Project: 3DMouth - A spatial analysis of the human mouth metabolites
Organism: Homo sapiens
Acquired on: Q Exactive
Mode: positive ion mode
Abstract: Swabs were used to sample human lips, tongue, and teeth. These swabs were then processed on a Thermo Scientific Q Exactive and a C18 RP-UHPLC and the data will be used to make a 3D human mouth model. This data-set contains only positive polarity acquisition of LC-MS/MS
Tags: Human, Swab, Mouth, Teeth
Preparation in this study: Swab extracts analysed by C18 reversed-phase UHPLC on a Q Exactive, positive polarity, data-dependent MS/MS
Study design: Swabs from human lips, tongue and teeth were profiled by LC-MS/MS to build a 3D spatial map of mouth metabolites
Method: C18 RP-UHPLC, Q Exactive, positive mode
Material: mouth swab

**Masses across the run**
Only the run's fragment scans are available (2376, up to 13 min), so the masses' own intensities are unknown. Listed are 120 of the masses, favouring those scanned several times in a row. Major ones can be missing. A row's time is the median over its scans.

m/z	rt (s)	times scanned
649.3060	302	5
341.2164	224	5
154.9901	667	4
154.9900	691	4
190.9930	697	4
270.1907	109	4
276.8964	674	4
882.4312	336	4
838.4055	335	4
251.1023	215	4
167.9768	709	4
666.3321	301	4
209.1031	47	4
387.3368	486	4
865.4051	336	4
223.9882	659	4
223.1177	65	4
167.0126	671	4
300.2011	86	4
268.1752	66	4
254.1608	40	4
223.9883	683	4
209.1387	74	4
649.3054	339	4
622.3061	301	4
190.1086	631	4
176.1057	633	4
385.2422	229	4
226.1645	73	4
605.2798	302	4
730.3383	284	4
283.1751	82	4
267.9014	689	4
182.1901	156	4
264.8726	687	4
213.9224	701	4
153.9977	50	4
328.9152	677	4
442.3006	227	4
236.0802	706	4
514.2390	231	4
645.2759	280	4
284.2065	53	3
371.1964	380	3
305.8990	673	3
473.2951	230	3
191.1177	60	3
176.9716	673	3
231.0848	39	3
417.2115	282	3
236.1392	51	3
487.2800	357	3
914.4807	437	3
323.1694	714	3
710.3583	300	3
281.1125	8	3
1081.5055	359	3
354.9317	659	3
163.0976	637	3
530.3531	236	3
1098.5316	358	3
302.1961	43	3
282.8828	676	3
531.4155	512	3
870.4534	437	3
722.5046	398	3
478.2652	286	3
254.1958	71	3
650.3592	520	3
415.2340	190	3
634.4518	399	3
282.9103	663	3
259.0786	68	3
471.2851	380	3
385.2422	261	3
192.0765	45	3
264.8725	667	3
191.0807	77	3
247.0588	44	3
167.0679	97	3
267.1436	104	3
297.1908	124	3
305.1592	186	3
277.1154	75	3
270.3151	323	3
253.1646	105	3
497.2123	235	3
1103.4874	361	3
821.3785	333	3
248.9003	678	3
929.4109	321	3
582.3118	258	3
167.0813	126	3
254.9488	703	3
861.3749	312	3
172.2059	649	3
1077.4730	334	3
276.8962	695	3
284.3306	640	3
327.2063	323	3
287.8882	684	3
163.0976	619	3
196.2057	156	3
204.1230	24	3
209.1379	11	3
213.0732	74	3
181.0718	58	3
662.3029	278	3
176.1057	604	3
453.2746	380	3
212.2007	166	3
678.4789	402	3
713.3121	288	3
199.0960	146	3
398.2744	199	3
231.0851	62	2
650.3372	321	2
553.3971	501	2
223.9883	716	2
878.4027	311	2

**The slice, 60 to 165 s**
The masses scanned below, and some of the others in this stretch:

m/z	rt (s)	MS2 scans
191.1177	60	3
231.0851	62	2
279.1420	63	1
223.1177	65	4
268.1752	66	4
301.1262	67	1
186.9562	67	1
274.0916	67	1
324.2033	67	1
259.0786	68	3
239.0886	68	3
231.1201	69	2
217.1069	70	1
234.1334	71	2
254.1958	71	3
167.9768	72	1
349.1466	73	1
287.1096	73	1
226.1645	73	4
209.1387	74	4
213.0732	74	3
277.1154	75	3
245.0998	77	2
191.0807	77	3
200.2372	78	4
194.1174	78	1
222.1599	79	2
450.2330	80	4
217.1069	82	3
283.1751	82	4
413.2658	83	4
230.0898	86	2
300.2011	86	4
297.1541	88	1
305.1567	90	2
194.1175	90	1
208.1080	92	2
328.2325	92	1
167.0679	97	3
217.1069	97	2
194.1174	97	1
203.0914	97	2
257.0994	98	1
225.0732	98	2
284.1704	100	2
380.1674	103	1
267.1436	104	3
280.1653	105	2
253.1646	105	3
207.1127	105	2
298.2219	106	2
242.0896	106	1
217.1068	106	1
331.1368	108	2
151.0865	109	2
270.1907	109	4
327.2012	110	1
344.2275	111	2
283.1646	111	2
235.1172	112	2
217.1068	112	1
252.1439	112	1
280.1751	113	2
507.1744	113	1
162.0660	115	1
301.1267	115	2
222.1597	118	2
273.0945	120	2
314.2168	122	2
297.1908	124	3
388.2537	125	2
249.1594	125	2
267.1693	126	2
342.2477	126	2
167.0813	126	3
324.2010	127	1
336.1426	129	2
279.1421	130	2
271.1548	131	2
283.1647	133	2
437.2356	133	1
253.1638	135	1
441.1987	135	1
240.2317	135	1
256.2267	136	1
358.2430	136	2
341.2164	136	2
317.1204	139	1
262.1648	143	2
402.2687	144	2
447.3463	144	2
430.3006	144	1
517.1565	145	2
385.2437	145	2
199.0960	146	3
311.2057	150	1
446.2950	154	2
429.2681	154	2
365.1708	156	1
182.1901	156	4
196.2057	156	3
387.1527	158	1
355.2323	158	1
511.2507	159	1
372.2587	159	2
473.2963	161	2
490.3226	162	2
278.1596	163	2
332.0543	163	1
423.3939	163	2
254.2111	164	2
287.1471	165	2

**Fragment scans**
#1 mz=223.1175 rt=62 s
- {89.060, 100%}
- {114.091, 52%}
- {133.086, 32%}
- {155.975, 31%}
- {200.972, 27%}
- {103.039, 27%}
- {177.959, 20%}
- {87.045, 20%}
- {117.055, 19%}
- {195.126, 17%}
[M+H]+ of C9H18O6; a weak lead is 2-[2-[2-(2-hydroxyethoxy)ethoxy]ethoxy]ethyl formate, O=COCCOCCOCCOCCO or something close to it. Confidence 0.51.
Peaks:
  m/z 87.045 C4H7O2+
  m/z 89.060 C4H9O2+
  m/z 103.039 C4H7O3+
  m/z 117.055 C5H9O3+
Structure candidates for C9H18O6 [M+H]+, most likely first:
  2-[2-[2-(2-hydroxyethoxy)ethoxy]ethoxy]ethyl formate, O=COCCOCCOCCOCCO (0.30)
  none of these (0.70)

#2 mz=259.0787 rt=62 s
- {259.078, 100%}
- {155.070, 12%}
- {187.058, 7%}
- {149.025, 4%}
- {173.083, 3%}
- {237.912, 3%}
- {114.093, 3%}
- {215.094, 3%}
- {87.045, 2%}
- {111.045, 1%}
Ion formula probably C9H16NaO7+. This ion alone may not settle the call. Confidence 0.82.
Peaks:
  m/z 87.045 C4H7O2+
  m/z 111.045 C6H7O2+
  m/z 187.058 C6H12NaO5+ (loss of C3H4O2)
  m/z 259.078 C9H16NaO7+ precursor

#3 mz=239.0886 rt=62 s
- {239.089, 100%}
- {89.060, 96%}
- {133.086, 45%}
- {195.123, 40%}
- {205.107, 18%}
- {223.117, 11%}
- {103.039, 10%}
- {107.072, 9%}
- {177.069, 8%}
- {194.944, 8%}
[M+Na]+ of C10H16O5; best candidate, uncertain: Lactone G (AA-DEG), O=C1CCCCC(=O)OCCOCCO1. This ion alone may not settle the call. Confidence 0.58.
Peaks:
  m/z 89.060 C4H9O2+
  m/z 103.039 C4H7O3+
  m/z 107.072 C4H11O3+
  m/z 239.089 C10H16NaO5+ precursor

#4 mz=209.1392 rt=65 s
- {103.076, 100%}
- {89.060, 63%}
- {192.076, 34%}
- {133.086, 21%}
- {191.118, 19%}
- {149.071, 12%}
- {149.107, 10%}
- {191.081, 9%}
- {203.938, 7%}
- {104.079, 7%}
Likely COCCOCCOCCOCCO (C9H20O5, [M+H]+). Confidence 0.74.
Peaks:
  m/z 89.060 C4H9O2+
  m/z 103.076 C5H11O2+ from *CCOCCOC
Structure candidates for C9H20O5 [M+H]+, most likely first:
  COCCOCCOCCOCCO (0.74)
  none of these (0.26)

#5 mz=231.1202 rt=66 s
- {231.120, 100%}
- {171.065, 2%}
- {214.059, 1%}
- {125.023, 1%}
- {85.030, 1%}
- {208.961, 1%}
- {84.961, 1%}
Comes out with scan 4, and the two masses fit one molecule, C9H20O5, as [M+H]+ there and [M+Na]+ here. So this ion is probably C9H20NaO5+.

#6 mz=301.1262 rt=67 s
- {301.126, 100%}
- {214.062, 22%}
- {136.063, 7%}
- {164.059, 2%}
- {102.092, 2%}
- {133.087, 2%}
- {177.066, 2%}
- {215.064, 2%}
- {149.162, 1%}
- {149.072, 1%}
C13H18N4NaO3+; most likely C13H18N4O3 as [M+Na]+. No structure assigned. This ion alone may not settle the call. Confidence 0.78.
Peaks:
  m/z 102.092 C5H12NO+
  m/z 149.072 C8H9N2O+
  m/z 177.066 C9H9N2O2+
  m/z 214.062 C11H8N3O2+
  m/z 301.126 C13H18N4NaO3+ precursor

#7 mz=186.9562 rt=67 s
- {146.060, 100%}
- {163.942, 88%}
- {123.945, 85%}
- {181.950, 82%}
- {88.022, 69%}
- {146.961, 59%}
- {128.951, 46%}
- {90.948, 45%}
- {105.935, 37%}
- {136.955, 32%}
Reads as inorganic or metal-containing ion. Confidence 0.80.

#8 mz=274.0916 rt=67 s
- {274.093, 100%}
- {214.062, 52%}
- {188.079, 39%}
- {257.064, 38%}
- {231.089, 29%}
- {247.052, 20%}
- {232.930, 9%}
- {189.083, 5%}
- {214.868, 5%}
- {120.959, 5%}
Ion formula probably C10H13N5NaO3+. This ion alone may not settle the call.

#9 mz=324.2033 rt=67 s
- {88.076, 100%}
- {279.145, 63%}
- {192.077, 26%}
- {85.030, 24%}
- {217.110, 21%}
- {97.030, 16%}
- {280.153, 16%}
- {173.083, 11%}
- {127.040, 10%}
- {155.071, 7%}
Losses from the precursor: C2H7N to 279.145. By mass alone: 97.030 C5H5O2+, 88.076 C4H10NO+, 85.030 C4H5O2+. Candidate ion formulas, none certain: C14H30NO7+, score 0.09.

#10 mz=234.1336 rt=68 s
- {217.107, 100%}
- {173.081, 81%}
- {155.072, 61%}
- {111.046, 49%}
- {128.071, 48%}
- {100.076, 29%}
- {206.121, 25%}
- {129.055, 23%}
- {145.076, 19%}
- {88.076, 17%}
Ion formula C10H20NO5+; adduct and structure open. Confidence 1.00. Class: Carboxylic acids and derivatives.
Peaks:
  m/z 111.046 C6H7O2+
  m/z 129.055 C6H9O3+
  m/z 173.081 C8H13O4+ (loss of C2H7NO)
  m/z 217.107 C10H17O5+ (loss of NH3)

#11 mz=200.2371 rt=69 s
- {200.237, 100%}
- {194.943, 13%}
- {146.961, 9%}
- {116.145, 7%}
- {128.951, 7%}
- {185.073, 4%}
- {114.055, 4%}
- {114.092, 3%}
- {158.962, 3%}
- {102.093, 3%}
Ion formula probably C13H30N+. This scan alone may not settle the call.

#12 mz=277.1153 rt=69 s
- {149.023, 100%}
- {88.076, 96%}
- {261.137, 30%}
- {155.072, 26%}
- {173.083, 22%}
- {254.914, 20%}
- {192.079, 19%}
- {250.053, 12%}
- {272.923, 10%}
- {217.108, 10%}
By mass alone: 88.076 C4H10NO+. Candidate ion formulas, none certain: C14H17N2O4+, score 0.15.

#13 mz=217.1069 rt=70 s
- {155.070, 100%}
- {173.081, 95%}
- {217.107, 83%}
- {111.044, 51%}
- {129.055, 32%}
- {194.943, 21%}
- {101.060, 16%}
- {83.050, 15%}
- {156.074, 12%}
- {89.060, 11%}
Ion formula C10H17O5+; adduct and structure open. Confidence 0.99.
Peaks:
  m/z 83.050 C5H7O+
  m/z 89.060 C4H9O2+
  m/z 101.060 C5H9O2+
  m/z 111.044 C6H7O2+
  m/z 129.055 C6H9O3+ (loss of C4H8O2)
  m/z 173.081 C8H13O4+ (loss of C2H4O)
  m/z 217.107 C10H17O5+ precursor

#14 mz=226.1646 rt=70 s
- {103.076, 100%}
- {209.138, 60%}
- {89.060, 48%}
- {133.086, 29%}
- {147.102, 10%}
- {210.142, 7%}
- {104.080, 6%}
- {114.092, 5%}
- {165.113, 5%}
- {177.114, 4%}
Elutes with scan 4, and together they fit one molecule, C9H20O5, as [M+H]+ there and [M+NH4]+ here. Likely COCCOCCOCCOCCO (C9H20O5, [M+NH4]+). Confidence 0.81. Class: Organooxygen compounds.
Peaks:
  m/z 89.060 C4H9O2+
  m/z 103.076 C5H11O2+ from *CCOCCOC
  m/z 147.102 C7H15O3+ from *CCOCCOCCOC
  m/z 165.113 C7H17O4+ (loss of C2H7NO)
  m/z 209.138 C9H21O5+ (loss of NH3)
Structure candidates for C9H20O5 [M+NH4]+, most likely first:
  COCCOCCOCCOCCO (0.81)
  none of these (0.19)

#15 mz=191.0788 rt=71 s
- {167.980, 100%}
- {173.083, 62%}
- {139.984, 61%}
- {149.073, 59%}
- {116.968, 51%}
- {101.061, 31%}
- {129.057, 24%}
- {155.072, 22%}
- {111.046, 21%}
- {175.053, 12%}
By mass alone: 111.046 C6H7O2+, 101.061 C5H9O2+.

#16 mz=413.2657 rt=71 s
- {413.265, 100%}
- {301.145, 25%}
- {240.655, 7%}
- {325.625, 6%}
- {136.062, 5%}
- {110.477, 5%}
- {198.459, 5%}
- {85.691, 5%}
Ion formula C24H38NaO4+; adduct and structure open. This scan alone may not settle the call.

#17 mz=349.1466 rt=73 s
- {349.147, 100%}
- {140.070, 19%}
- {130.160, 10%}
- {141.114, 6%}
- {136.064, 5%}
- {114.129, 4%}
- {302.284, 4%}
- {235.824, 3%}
By mass alone: 130.160 C8H20N+, 114.129 C7H16N+.

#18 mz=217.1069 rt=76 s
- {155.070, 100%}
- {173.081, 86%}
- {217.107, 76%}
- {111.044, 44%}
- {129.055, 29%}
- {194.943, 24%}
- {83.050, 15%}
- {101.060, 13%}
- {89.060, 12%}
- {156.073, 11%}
Ion formula C10H17O5+; adduct and structure open. Confidence 0.99.
Peaks:
  m/z 83.050 C5H7O+
  m/z 89.060 C4H9O2+
  m/z 101.060 C5H9O2+
  m/z 111.044 C6H7O2+
  m/z 129.055 C6H9O3+ (loss of C4H8O2)
  m/z 173.081 C8H13O4+ (loss of C2H4O)
  m/z 217.107 C10H17O5+ precursor

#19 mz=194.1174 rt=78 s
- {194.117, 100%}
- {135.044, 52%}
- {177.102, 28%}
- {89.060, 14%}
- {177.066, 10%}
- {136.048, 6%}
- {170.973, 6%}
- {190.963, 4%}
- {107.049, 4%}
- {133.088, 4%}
Ion formula C11H16NO2+; adduct and structure open. Confidence 0.98.
Peaks:
  m/z 107.049 C7H7O+ (loss of C4H9NO)
  m/z 135.044 C8H7O2+ (loss of C3H9N)
  m/z 194.117 C11H16NO2+ precursor

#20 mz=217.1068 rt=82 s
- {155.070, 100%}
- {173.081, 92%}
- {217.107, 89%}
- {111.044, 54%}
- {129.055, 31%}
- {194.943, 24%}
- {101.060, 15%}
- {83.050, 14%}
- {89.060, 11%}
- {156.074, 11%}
Ion formula C10H17O5+; adduct and structure open. Confidence 0.99.
Peaks:
  m/z 83.050 C5H7O+
  m/z 89.060 C4H9O2+
  m/z 101.060 C5H9O2+
  m/z 111.044 C6H7O2+
  m/z 129.055 C6H9O3+ (loss of C4H8O2)
  m/z 173.081 C8H13O4+ (loss of C2H4O)
  m/z 217.107 C10H17O5+ precursor

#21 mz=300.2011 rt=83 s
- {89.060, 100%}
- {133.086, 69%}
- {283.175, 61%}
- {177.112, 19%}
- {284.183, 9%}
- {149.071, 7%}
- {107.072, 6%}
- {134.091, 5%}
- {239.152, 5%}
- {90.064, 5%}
Best structure, with high confidence: Hexaethylene glycol, OCCOCCOCCOCCOCCOCCO (C12H26O7, [M+NH4]+). Confidence 0.93. Class: Organooxygen compounds.
Peaks:
  m/z 89.060 C4H9O2+ from *CCOCCO
  m/z 107.072 C4H11O3+ from *OCCOCCO
  m/z 283.175 C12H27O7+ (loss of NH3)
Structure candidates for C12H26O7 [M+NH4]+, most likely first:
  Hexaethylene glycol, OCCOCCOCCOCCOCCOCCO (0.93)
  none of these (0.07)

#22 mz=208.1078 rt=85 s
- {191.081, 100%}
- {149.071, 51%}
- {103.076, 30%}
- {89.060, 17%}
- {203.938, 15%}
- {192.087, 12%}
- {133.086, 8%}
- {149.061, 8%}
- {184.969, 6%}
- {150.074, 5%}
Ion formula C10H14N3O2+; adduct and structure open. Confidence 0.96.
Peaks:
  m/z 103.076 C5H11O2+
  m/z 149.061 C9H9O2+ (loss of CH5N3)
  m/z 149.071 C8H9N2O+ (loss of C2H5NO)
  m/z 191.081 C10H11N2O2+ (loss of NH3)

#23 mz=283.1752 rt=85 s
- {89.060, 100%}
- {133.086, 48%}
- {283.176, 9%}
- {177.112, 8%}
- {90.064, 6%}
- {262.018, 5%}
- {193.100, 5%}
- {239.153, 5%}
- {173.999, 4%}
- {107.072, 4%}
Comes out with scan 21, and together they fit one molecule, C12H26O7, as [M+NH4]+ there and [M+H]+ here. Neutral formula C12H26O7 ([M+H]+); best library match Hexaethylene glycol, SMILES C(COCCOCCOCCOCCO)OCCO.
Peaks:
  m/z 89.060 C4H9O2+ from *CCOCCO
  m/z 177.112 C8H17O4+ from *CCOCCOCCOCCO
  m/z 283.176 C12H27O7+ precursor

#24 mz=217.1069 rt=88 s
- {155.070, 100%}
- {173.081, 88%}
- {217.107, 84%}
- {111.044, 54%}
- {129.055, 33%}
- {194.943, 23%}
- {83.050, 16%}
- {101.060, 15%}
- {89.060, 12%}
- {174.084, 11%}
Ion formula C10H17O5+; adduct and structure open. Confidence 0.99.
Peaks:
  m/z 83.050 C5H7O+
  m/z 89.060 C4H9O2+
  m/z 101.060 C5H9O2+
  m/z 111.044 C6H7O2+
  m/z 129.055 C6H9O3+ (loss of C4H8O2)
  m/z 173.081 C8H13O4+ (loss of C2H4O)
  m/z 217.107 C10H17O5+ precursor

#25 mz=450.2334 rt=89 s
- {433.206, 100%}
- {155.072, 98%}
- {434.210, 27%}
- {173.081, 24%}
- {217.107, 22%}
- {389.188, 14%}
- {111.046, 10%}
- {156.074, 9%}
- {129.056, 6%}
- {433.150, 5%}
Ion formula C20H36NO10+; adduct and structure open. Confidence 0.99. Class: Carboxylic acids and derivatives.
Peaks:
  m/z 111.046 C6H7O2+
  m/z 129.056 C6H9O3+
  m/z 173.081 C8H13O4+
  m/z 217.107 C10H17O5+
  m/z 433.206 C20H33O10+ (loss of NH3)

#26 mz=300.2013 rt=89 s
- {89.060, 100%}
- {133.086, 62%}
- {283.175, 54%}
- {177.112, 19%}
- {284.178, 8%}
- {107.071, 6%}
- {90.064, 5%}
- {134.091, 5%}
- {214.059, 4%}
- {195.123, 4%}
Best structure, with high confidence: Hexaethylene glycol, OCCOCCOCCOCCOCCOCCO (C12H26O7, [M+NH4]+). Confidence 0.93.
Peaks:
  m/z 89.060 C4H9O2+ from *CCOCCO
  m/z 107.071 C4H11O3+ from *OCCOCCO
  m/z 283.175 C12H27O7+ (loss of NH3)
Structure candidates for C12H26O7 [M+NH4]+, most likely first:
  Hexaethylene glycol, OCCOCCOCCOCCOCCOCCO (0.93)
  none of these (0.07)

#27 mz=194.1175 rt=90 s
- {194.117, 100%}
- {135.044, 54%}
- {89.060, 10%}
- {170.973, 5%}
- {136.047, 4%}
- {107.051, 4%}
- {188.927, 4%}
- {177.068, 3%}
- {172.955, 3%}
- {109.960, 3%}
Ion formula C11H16NO2+; adduct and structure open. Confidence 0.99.
Peaks:
  m/z 107.051 C7H7O+ (loss of C4H9NO)
  m/z 135.044 C8H7O2+ (loss of C3H9N)
  m/z 194.117 C11H16NO2+ precursor

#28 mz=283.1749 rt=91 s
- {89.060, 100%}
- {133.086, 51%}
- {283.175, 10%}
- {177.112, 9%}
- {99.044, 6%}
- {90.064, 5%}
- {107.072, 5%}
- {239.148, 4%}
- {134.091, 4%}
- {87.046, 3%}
Comes out with scan 21, and together they fit one molecule, C12H26O7, as [M+NH4]+ there and [M+H]+ here. Hexaethylene glycol, C12H26O7, [M+H]+, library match (level 2). SMILES OCCOCCOCCOCCOCCOCCO Regioisomers cannot be ruled out by MS2.
Peaks:
  m/z 87.046 C4H7O2+
  m/z 89.060 C4H9O2+ from *CCOCCO
  m/z 177.112 C8H17O4+ from *CCOCCOCCOCCO
  m/z 239.148 C10H23O6+ (loss of C2H4O)
  m/z 283.175 C12H27O7+ precursor

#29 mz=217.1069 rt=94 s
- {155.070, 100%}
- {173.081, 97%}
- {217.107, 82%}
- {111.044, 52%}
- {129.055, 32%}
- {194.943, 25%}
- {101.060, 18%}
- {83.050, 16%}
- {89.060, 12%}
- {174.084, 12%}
Ion formula C10H17O5+; adduct and structure open. Confidence 0.99.
Peaks:
  m/z 83.050 C5H7O+
  m/z 89.060 C4H9O2+
  m/z 101.060 C5H9O2+
  m/z 111.044 C6H7O2+
  m/z 129.055 C6H9O3+ (loss of C4H8O2)
  m/z 173.081 C8H13O4+ (loss of C2H4O)
  m/z 217.107 C10H17O5+ precursor

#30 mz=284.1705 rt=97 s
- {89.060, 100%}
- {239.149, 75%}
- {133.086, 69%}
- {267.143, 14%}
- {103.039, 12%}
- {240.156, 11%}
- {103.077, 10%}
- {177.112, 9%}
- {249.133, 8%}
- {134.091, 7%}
C11H26NO7+; most likely C11H22O7 as [M+NH4]+. No structure assigned. Confidence 1.00.
Peaks:
  m/z 89.060 C4H9O2+
  m/z 103.039 C4H7O3+
  m/z 103.077 C5H11O2+
  m/z 177.112 C8H17O4+
  m/z 239.149 C10H23O6+ (loss of CH3NO)
  m/z 249.133 C11H21O6+ (loss of H2O + NH3)
  m/z 267.143 C11H23O7+ (loss of NH3)
Structure candidates for C11H22O7 [M+NH4]+, most likely first:
  O=COCCOCCOCCOCCOCCO (in silico) (0.18)
  none of these (0.82)

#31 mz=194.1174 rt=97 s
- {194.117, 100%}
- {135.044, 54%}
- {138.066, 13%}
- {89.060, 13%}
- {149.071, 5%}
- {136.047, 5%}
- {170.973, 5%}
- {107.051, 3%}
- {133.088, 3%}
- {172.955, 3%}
Ion formula C11H16NO2+; adduct and structure open. Confidence 0.99.
Peaks:
  m/z 107.051 C7H7O+ (loss of C4H9NO)
  m/z 135.044 C8H7O2+ (loss of C3H9N)
  m/z 194.117 C11H16NO2+ precursor

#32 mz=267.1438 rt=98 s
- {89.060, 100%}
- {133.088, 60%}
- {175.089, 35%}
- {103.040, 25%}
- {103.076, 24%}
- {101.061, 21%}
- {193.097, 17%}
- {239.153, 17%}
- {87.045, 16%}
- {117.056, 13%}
Comes out with scan 30, and together they fit one molecule, C11H22O7, as [M+NH4]+ there and [M+H]+ here. The ion is then C11H23O7+.
Peaks:
  m/z 87.045 C4H7O2+
  m/z 89.060 C4H9O2+
  m/z 101.061 C5H9O2+
  m/z 103.040 C4H7O3+
  m/z 103.076 C5H11O2+
  m/z 117.056 C5H9O3+
Structure candidates for C11H22O7 [M+H]+, most likely first:
  O=COCCOCCOCCOCCOCCO (in silico) (0.11)
  none of these (0.89)

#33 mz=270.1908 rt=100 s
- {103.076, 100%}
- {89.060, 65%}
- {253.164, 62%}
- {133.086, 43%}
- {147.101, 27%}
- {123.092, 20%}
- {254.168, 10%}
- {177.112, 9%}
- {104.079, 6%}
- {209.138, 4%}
Best structure, with high confidence: 2,5,8,11,14-Pentaoxahexadecan-16-ol, COCCOCCOCCOCCOCCO (C11H24O6, [M+NH4]+). Confidence 0.95.
Peaks:
  m/z 89.060 C4H9O2+
  m/z 103.076 C5H11O2+ from *CCOCCOC
  m/z 147.101 C7H15O3+ from *CCOCCOCCOC
  m/z 177.112 C8H17O4+
  m/z 253.164 C11H25O6+ (loss of NH3)
Structure candidates for C11H24O6 [M+NH4]+, most likely first:
  2,5,8,11,14-Pentaoxahexadecan-16-ol, COCCOCCOCCOCCOCCO (0.95)
  none of these (0.05)

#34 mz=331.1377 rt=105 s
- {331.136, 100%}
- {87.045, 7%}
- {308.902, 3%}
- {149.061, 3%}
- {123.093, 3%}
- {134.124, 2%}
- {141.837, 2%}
Ion formula C13H24NaO8+; adduct and structure open. This ion alone may not settle the call. Confidence 0.90.
Peaks:
  m/z 87.045 C4H7O2+
  m/z 149.061 C9H9O2+
  m/z 331.136 C13H24NaO8+ precursor

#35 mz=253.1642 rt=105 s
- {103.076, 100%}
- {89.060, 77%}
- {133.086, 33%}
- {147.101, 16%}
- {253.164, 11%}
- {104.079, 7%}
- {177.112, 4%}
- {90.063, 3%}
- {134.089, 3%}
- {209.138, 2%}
Comes out with scan 33, and the two masses fit one molecule, C11H24O6, as [M+NH4]+ there and [M+H]+ here. So this ion is probably C11H25O6+.
Peaks:
  m/z 89.060 C4H9O2+
  m/z 103.076 C5H11O2+
  m/z 147.101 C7H15O3+
  m/z 177.112 C8H17O4+ (loss of C3H8O2)
  m/z 253.164 C11H25O6+ precursor

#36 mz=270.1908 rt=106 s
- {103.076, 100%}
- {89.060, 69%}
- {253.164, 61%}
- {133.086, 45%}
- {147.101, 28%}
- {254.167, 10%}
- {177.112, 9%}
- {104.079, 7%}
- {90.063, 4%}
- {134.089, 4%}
Best structure, with high confidence: 2,5,8,11,14-Pentaoxahexadecan-16-ol, COCCOCCOCCOCCOCCO (C11H24O6, [M+NH4]+). Confidence 0.95. Class: Organooxygen compounds.
Peaks:
  m/z 89.060 C4H9O2+
  m/z 103.076 C5H11O2+ from *CCOCCOC
  m/z 147.101 C7H15O3+ from *CCOCCOCCOC
  m/z 177.112 C8H17O4+
  m/z 253.164 C11H25O6+ (loss of NH3)
Structure candidates for C11H24O6 [M+NH4]+, most likely first:
  2,5,8,11,14-Pentaoxahexadecan-16-ol, COCCOCCOCCOCCOCCO (0.95)
  none of these (0.05)

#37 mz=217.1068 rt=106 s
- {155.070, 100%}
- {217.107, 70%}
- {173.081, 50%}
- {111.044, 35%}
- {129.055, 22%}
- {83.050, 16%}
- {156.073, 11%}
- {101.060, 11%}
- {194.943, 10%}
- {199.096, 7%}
Ion formula C10H17O5+; adduct and structure open. Confidence 0.99.
Peaks:
  m/z 83.050 C5H7O+
  m/z 101.060 C5H9O2+
  m/z 111.044 C6H7O2+
  m/z 129.055 C6H9O3+ (loss of C4H8O2)
  m/z 173.081 C8H13O4+ (loss of C2H4O)
  m/z 199.096 C10H15O4+ (loss of H2O)
  m/z 217.107 C10H17O5+ precursor

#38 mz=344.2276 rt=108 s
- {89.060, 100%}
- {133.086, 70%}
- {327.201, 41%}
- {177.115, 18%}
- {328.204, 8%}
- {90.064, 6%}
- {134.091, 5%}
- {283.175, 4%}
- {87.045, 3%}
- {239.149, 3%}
Best structure, with high confidence: heptaethylene glycol, OCCOCCOCCOCCOCCOCCOCCO (C14H30O8, [M+NH4]+). Confidence 0.96. Class: Organooxygen compounds.
Peaks:
  m/z 89.060 C4H9O2+ from *CCOCCO
  m/z 327.201 C14H31O8+ (loss of NH3)
Structure candidates for C14H30O8 [M+NH4]+, most likely first:
  heptaethylene glycol, OCCOCCOCCOCCOCCOCCOCCO (0.96)
  none of these (0.04)

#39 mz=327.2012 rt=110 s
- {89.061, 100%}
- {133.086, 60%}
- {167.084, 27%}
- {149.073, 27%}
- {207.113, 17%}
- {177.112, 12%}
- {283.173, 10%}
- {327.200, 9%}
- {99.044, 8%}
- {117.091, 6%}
Elutes with scan 38, and the two masses fit one molecule, C14H30O8, as [M+NH4]+ there and [M+H]+ here. Best structure, with high confidence: heptaethylene glycol, OCCOCCOCCOCCOCCOCCOCCO (C14H30O8, [M+H]+). Confidence 0.95.
Peaks:
  m/z 89.061 C4H9O2+ from *CCOCCO
  m/z 99.044 C5H7O2+
  m/z 117.091 C6H13O2+
  m/z 177.112 C8H17O4+ from *CCOCCOCCOCCO
  m/z 283.173 C12H27O7+ (loss of C2H4O)
  m/z 327.200 C14H31O8+ precursor
Structure candidates for C14H30O8 [M+H]+, most likely first:
  heptaethylene glycol, OCCOCCOCCOCCOCCOCCOCCO (0.95)
  none of these (0.05)

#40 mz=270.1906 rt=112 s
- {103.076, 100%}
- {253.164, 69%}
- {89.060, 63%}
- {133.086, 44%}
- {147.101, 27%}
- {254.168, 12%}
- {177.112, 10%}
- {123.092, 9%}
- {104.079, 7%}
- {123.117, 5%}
Best structure, with high confidence: 2,5,8,11,14-Pentaoxahexadecan-16-ol, COCCOCCOCCOCCOCCO (C11H24O6, [M+NH4]+). Confidence 0.94. Class: Organooxygen compounds.
Peaks:
  m/z 89.060 C4H9O2+
  m/z 103.076 C5H11O2+ from *CCOCCOC
  m/z 123.117 C9H15+
  m/z 147.101 C7H15O3+ from *CCOCCOCCOC
  m/z 177.112 C8H17O4+
  m/z 253.164 C11H25O6+ (loss of NH3)
Structure candidates for C11H24O6 [M+NH4]+, most likely first:
  2,5,8,11,14-Pentaoxahexadecan-16-ol, COCCOCCOCCOCCOCCO (0.94)
  none of these (0.06)

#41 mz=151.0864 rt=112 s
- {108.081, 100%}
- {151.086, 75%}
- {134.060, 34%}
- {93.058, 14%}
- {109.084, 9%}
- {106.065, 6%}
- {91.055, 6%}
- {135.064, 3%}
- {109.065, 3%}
Ion formula C8H11N2O+; adduct and structure open. Confidence 1.00.
Peaks:
  m/z 91.055 C7H7+ (loss of CH4N2O)
  m/z 106.065 C7H8N+ (loss of CH3NO)
  m/z 108.081 C7H10N+ (loss of HNCO)
  m/z 134.060 C8H8NO+ (loss of NH3)
  m/z 151.086 C8H11N2O+ precursor

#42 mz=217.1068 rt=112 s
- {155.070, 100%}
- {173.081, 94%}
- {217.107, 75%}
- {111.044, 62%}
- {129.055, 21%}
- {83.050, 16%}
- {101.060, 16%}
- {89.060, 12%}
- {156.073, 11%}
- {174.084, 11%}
Ion formula C10H17O5+; adduct and structure open. Confidence 0.99.
Peaks:
  m/z 83.050 C5H7O+
  m/z 89.060 C4H9O2+
  m/z 101.060 C5H9O2+
  m/z 111.044 C6H7O2+
  m/z 129.055 C6H9O3+ (loss of C4H8O2)
  m/z 173.081 C8H13O4+ (loss of C2H4O)
  m/z 217.107 C10H17O5+ precursor

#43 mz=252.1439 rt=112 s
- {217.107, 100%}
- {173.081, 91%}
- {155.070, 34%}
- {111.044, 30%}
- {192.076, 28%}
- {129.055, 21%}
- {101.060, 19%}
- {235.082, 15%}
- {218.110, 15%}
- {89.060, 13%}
[M+NH4]+ of C10H18O6; a weak lead is 6-[2-(2-hydroxyethoxy)ethoxy]-6-oxohexanoic acid, O=C(O)CCCCC(=O)OCCOCCO or something close to it. Confidence 0.52.
Peaks:
  m/z 89.060 C4H9O2+
  m/z 101.060 C5H9O2+
  m/z 111.044 C6H7O2+
  m/z 129.055 C6H9O3+
  m/z 173.081 C8H13O4+
  m/z 217.107 C10H17O5+ (loss of H2O + NH3)
Structure candidates for C10H18O6 [M+NH4]+, most likely first:
  6-[2-(2-hydroxyethoxy)ethoxy]-6-oxohexanoic acid, O=C(O)CCCCC(=O)OCCOCCO (0.41)
  bis(2-hydroxyethyl) hexanedioate, O=C(CCCCC(=O)OCCO)OCCO (0.22)
  bis(2-hydroxyethyl) 3-methylpentanedioate, CC(CC(=O)OCCO)CC(=O)OCCO (0.04)
  none of these (0.33)

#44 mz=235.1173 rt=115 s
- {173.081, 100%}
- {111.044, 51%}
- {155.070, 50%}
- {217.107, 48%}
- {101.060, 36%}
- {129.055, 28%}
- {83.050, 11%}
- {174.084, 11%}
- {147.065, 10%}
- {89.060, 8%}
Appears at about the same time as scan 43, and together they fit one molecule, C10H18O6, as [M+NH4]+ there and [M+H]+ here. That would make the ion C10H19O6+.
Peaks:
  m/z 83.050 C5H7O+
  m/z 89.060 C4H9O2+
  m/z 101.060 C5H9O2+
  m/z 111.044 C6H7O2+
  m/z 129.055 C6H9O3+
  m/z 147.065 C6H11O4+ (loss of C4H8O2)
  m/z 173.081 C8H13O4+ (loss of C2H6O2)
  m/z 217.107 C10H17O5+ (loss of H2O)
Structure candidates for C10H18O6 [M+H]+, most likely first:
  6-[2-(2-hydroxyethoxy)ethoxy]-6-oxohexanoic acid, O=C(O)CCCCC(=O)OCCOCCO (0.52)
  bis(2-hydroxyethyl) hexanedioate, O=C(CCCCC(=O)OCCO)OCCO (0.18)
  none of these (0.30)

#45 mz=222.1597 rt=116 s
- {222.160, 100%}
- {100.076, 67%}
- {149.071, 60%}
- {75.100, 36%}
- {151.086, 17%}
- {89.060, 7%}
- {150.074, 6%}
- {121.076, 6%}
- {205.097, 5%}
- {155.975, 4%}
C12H20N3O+; most likely C12H19N3O as [M+H]+. No structure assigned. Confidence 0.99.
Peaks:
  m/z 100.076 C5H10NO+
  m/z 121.076 C7H9N2+
  m/z 149.071 C8H9N2O+ (loss of C4H11N)
  m/z 151.086 C8H11N2O+ (loss of C4H9N)
  m/z 222.160 C12H20N3O+ precursor
Structure candidates for C12H19N3O [M+H]+, most likely first:
  3-(3-amino-4-methylphenyl)-1,1-diethylurea, CCN(CC)C(=O)Nc1ccc(C)c(N)c1 (0.12)
  3-(3-amino-2-methylphenyl)-1,1-diethylurea, CCN(CC)C(=O)Nc1cccc(N)c1C (0.11)
  3-(5-amino-2-methylphenyl)-1,1-diethylurea, CCN(CC)C(=O)Nc1cc(N)ccc1C (0.08)
  none of these (0.69)

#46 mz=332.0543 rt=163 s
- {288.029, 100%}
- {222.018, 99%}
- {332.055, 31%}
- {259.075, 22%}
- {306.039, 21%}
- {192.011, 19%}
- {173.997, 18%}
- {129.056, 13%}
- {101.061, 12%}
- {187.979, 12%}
By mass alone: 101.061 C5H9O2+.

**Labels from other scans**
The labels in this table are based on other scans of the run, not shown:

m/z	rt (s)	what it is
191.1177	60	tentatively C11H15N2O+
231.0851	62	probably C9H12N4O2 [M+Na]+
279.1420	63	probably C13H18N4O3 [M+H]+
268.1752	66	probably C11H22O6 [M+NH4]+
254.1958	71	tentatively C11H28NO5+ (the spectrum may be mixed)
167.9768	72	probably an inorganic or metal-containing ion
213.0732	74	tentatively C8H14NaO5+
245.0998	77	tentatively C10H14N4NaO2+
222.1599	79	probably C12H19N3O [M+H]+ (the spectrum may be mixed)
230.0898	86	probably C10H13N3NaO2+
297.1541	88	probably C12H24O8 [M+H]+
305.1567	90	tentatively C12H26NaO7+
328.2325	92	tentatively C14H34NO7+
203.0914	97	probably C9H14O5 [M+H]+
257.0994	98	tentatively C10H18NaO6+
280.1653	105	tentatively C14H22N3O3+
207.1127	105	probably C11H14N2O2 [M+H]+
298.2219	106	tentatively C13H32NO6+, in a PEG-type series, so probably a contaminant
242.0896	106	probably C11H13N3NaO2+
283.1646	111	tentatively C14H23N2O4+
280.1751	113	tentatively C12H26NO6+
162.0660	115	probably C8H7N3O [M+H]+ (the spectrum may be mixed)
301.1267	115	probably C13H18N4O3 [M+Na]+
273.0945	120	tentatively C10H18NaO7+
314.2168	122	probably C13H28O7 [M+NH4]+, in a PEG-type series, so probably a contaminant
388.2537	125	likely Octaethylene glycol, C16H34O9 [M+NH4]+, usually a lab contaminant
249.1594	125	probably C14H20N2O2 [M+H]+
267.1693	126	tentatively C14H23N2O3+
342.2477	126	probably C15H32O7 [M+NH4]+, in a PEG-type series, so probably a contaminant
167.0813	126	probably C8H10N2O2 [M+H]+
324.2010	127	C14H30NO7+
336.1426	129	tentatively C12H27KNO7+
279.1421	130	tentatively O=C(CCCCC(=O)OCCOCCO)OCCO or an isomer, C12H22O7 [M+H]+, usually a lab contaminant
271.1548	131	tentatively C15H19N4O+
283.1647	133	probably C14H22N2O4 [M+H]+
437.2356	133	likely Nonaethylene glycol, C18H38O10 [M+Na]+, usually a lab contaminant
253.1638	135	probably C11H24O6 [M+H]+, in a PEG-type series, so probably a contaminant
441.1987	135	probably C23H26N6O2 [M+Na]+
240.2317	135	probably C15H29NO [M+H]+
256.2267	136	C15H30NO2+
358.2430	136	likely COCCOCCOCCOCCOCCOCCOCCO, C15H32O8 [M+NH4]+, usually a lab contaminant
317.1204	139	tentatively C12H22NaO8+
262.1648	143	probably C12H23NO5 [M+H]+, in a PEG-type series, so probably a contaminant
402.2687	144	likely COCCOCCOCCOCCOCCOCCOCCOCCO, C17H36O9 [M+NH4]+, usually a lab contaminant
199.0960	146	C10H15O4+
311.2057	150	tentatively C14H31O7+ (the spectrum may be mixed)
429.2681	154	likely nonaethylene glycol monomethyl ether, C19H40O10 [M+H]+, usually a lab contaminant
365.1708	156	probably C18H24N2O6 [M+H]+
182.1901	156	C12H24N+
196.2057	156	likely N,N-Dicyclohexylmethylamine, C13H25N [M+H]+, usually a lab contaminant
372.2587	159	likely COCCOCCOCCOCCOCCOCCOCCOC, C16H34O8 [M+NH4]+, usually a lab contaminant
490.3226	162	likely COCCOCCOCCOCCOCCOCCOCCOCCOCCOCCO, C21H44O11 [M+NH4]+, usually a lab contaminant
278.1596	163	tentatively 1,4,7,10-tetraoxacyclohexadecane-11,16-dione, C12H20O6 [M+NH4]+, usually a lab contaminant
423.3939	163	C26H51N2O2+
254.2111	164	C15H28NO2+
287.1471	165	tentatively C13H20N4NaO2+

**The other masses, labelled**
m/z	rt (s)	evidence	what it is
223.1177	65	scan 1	tentatively 2-[2-[2-(2-hydroxyethoxy)ethoxy]ethoxy]ethyl formate or an isomer, C9H18O6 [M+H]+, usually a lab contaminant
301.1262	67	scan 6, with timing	probably [M+Na]+ of the molecule that gives 279.1420 (C13H18N4O3)
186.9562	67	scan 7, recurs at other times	probably an inorganic or metal-containing ion (perhaps background, or a peak's tail)
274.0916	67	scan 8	tentatively C10H13N5NaO3+
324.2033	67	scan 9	unlabelled
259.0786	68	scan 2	tentatively C9H16NaO7+
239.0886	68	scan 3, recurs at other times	tentatively Lactone G (AA-DEG), C10H16O5 [M+Na]+, usually a lab contaminant (perhaps background, or a peak's tail)
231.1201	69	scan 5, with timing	probably [M+Na]+ of the molecule that gives 209.1387 (likely COCCOCCOCCOCCO), usually a lab contaminant
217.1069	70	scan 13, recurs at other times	C10H17O5+ (perhaps background, or a peak's tail)
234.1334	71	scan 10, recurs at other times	C10H20NO5+ (perhaps background, or a peak's tail)
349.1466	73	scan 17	unlabelled
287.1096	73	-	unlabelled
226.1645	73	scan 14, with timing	probably [M+NH4]+ of the molecule that gives 209.1387 (likely COCCOCCOCCOCCO), usually a lab contaminant
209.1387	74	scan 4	likely COCCOCCOCCOCCO, C9H20O5 [M+H]+, usually a lab contaminant
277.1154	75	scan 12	unlabelled
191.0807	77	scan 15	unlabelled
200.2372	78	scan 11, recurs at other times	tentatively C13H30N+ (perhaps background, or a peak's tail)
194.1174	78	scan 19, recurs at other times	C11H16NO2+ (perhaps background, or a peak's tail)
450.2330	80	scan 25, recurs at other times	C20H36NO10+ (perhaps background, or a peak's tail)
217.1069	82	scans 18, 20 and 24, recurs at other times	C10H17O5+ (perhaps background, or a peak's tail)
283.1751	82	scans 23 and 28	putatively Hexaethylene glycol, C12H26O7 [M+H]+, usually a lab contaminant
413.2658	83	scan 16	probably C24H38NaO4+
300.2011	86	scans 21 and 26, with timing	probably [M+NH4]+ of the molecule that gives 283.1751 (putatively Hexaethylene glycol), usually a lab contaminant
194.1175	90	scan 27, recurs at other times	C11H16NO2+ (perhaps background, or a peak's tail)
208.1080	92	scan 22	C10H14N3O2+
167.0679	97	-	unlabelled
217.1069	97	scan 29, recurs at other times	C10H17O5+ (perhaps background, or a peak's tail)
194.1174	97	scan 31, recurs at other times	C11H16NO2+ (perhaps background, or a peak's tail)
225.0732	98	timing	probably [M+Na]+ of the molecule that gives 203.0914 (C9H14O5)
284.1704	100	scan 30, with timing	probably [M+NH4]+ of the molecule that gives 267.1436 (C11H22O7)
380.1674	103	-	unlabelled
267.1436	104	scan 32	probably C11H22O7 [M+H]+
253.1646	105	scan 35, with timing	probably [M+H]+ of the molecule that gives 270.1907 (2,5,8,11,14-Pentaoxahexadecan-16-ol), usually a lab contaminant
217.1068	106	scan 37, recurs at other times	C10H17O5+ (perhaps background, or a peak's tail)
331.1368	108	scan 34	probably C13H24NaO8+
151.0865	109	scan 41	C8H11N2O+
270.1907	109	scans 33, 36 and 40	2,5,8,11,14-Pentaoxahexadecan-16-ol, C11H24O6 [M+NH4]+, usually a lab contaminant
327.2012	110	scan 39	heptaethylene glycol, C14H30O8 [M+H]+, usually a lab contaminant
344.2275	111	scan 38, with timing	probably [M+NH4]+ of the molecule that gives 327.2012 (heptaethylene glycol), usually a lab contaminant
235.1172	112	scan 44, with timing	probably [M+H]+ of the molecule that gives 252.1439 (C10H18O6), usually a lab contaminant
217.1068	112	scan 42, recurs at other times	C10H17O5+ (perhaps background, or a peak's tail)
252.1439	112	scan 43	tentatively 6-[2-(2-hydroxyethoxy)ethoxy]-6-oxohexanoic acid or an isomer, C10H18O6 [M+NH4]+, usually a lab contaminant
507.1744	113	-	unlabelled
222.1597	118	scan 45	probably C12H19N3O [M+H]+
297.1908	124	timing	probably [M+H]+ of the molecule that gives 314.2168 (C13H28O7), in a PEG-type series, so probably a contaminant
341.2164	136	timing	probably [M+H]+ of the molecule that gives 358.2430 (likely COCCOCCOCCOCCOCCOCCOCCO), usually a lab contaminant
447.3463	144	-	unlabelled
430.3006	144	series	probably an ethoxylated polymer, in a series with steps of C2H4O
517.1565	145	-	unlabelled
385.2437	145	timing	probably [M+H]+ of the molecule that gives 402.2687 (likely COCCOCCOCCOCCOCCOCCOCCOCCO), usually a lab contaminant
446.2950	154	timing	probably [M+NH4]+ of the molecule that gives 429.2681 (likely nonaethylene glycol monomethyl ether), usually a lab contaminant
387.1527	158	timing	probably [M+Na]+ of the molecule that gives 365.1708 (C18H24N2O6)
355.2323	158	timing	probably [M+H]+ of the molecule that gives 372.2587 (likely COCCOCCOCCOCCOCCOCCOCCOC), usually a lab contaminant
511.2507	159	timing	probably [M+K]+ of the molecule that gives 490.3226 (likely COCCOCCOCCOCCOCCOCCOCCOCCOCCOCCO), usually a lab contaminant
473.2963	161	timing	probably [M+H]+ of the molecule that gives 490.3226 (likely COCCOCCOCCOCCOCCOCCOCCOCCOCCOCCO), usually a lab contaminant
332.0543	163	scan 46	unlabelled

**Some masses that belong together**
- At 63 s, 2 masses probably come from one molecule, C13H18N4O3: 279.1420 [M+H]+ and 301.1262 [M+Na]+.
- At 74 s, 3 masses probably come from one molecule, likely COCCOCCOCCOCCO (C9H20O5), usually a lab contaminant: 209.1387 [M+H]+, 231.1201 [M+Na]+ and 226.1645 [M+NH4]+.
- At 82 s, 2 masses probably come from one molecule, putatively Hexaethylene glycol (C12H26O7), usually a lab contaminant: 283.1751 [M+H]+ and 300.2011 [M+NH4]+.
- At 97 s, 2 masses probably come from one molecule, C9H14O5: 203.0914 [M+H]+ and 225.0732 [M+Na]+.
- At 104 s, 2 masses probably come from one molecule, C11H22O7: 267.1436 [M+H]+ and 284.1704 [M+NH4]+.
- At 109 s, 2 masses probably come from one molecule, 2,5,8,11,14-Pentaoxahexadecan-16-ol (C11H24O6), usually a lab contaminant: 270.1907 [M+NH4]+ and 253.1646 [M+H]+.
- At 110 s, 2 masses probably come from one molecule, heptaethylene glycol (C14H30O8), usually a lab contaminant: 327.2012 [M+H]+ and 344.2275 [M+NH4]+.
- At 112 s, 2 masses probably come from one molecule, tentatively 6-[2-(2-hydroxyethoxy)ethoxy]-6-oxohexanoic acid or an isomer (C10H18O6), usually a lab contaminant: 252.1439 [M+NH4]+ and 235.1172 [M+H]+.
- At 122 s, 2 masses probably come from one molecule, C13H28O7, in a PEG-type series, so probably a contaminant: 314.2168 [M+NH4]+ and 297.1908 [M+H]+.
- At 136 s, 2 masses probably come from one molecule, likely COCCOCCOCCOCCOCCOCCOCCO (C15H32O8), usually a lab contaminant: 358.2430 [M+NH4]+ and 341.2164 [M+H]+.
- At 144 s, 2 masses probably come from one molecule, likely COCCOCCOCCOCCOCCOCCOCCOCCO (C17H36O9), usually a lab contaminant: 402.2687 [M+NH4]+ and 385.2437 [M+H]+.
- At 154 s, 2 masses probably come from one molecule, likely nonaethylene glycol monomethyl ether (C19H40O10), usually a lab contaminant: 429.2681 [M+H]+ and 446.2950 [M+NH4]+.
- At 156 s, 2 masses probably come from one molecule, C18H24N2O6: 365.1708 [M+H]+ and 387.1527 [M+Na]+.
- At 159 s, 2 masses probably come from one molecule, likely COCCOCCOCCOCCOCCOCCOCCOC (C16H34O8), usually a lab contaminant: 372.2587 [M+NH4]+ and 355.2323 [M+H]+.
- At 162 s, 3 masses probably come from one molecule, likely COCCOCCOCCOCCOCCOCCOCCOCCOCCOCCO (C21H44O11), usually a lab contaminant: 490.3226 [M+NH4]+, 473.2963 [M+H]+ and 511.2507 [M+K]+.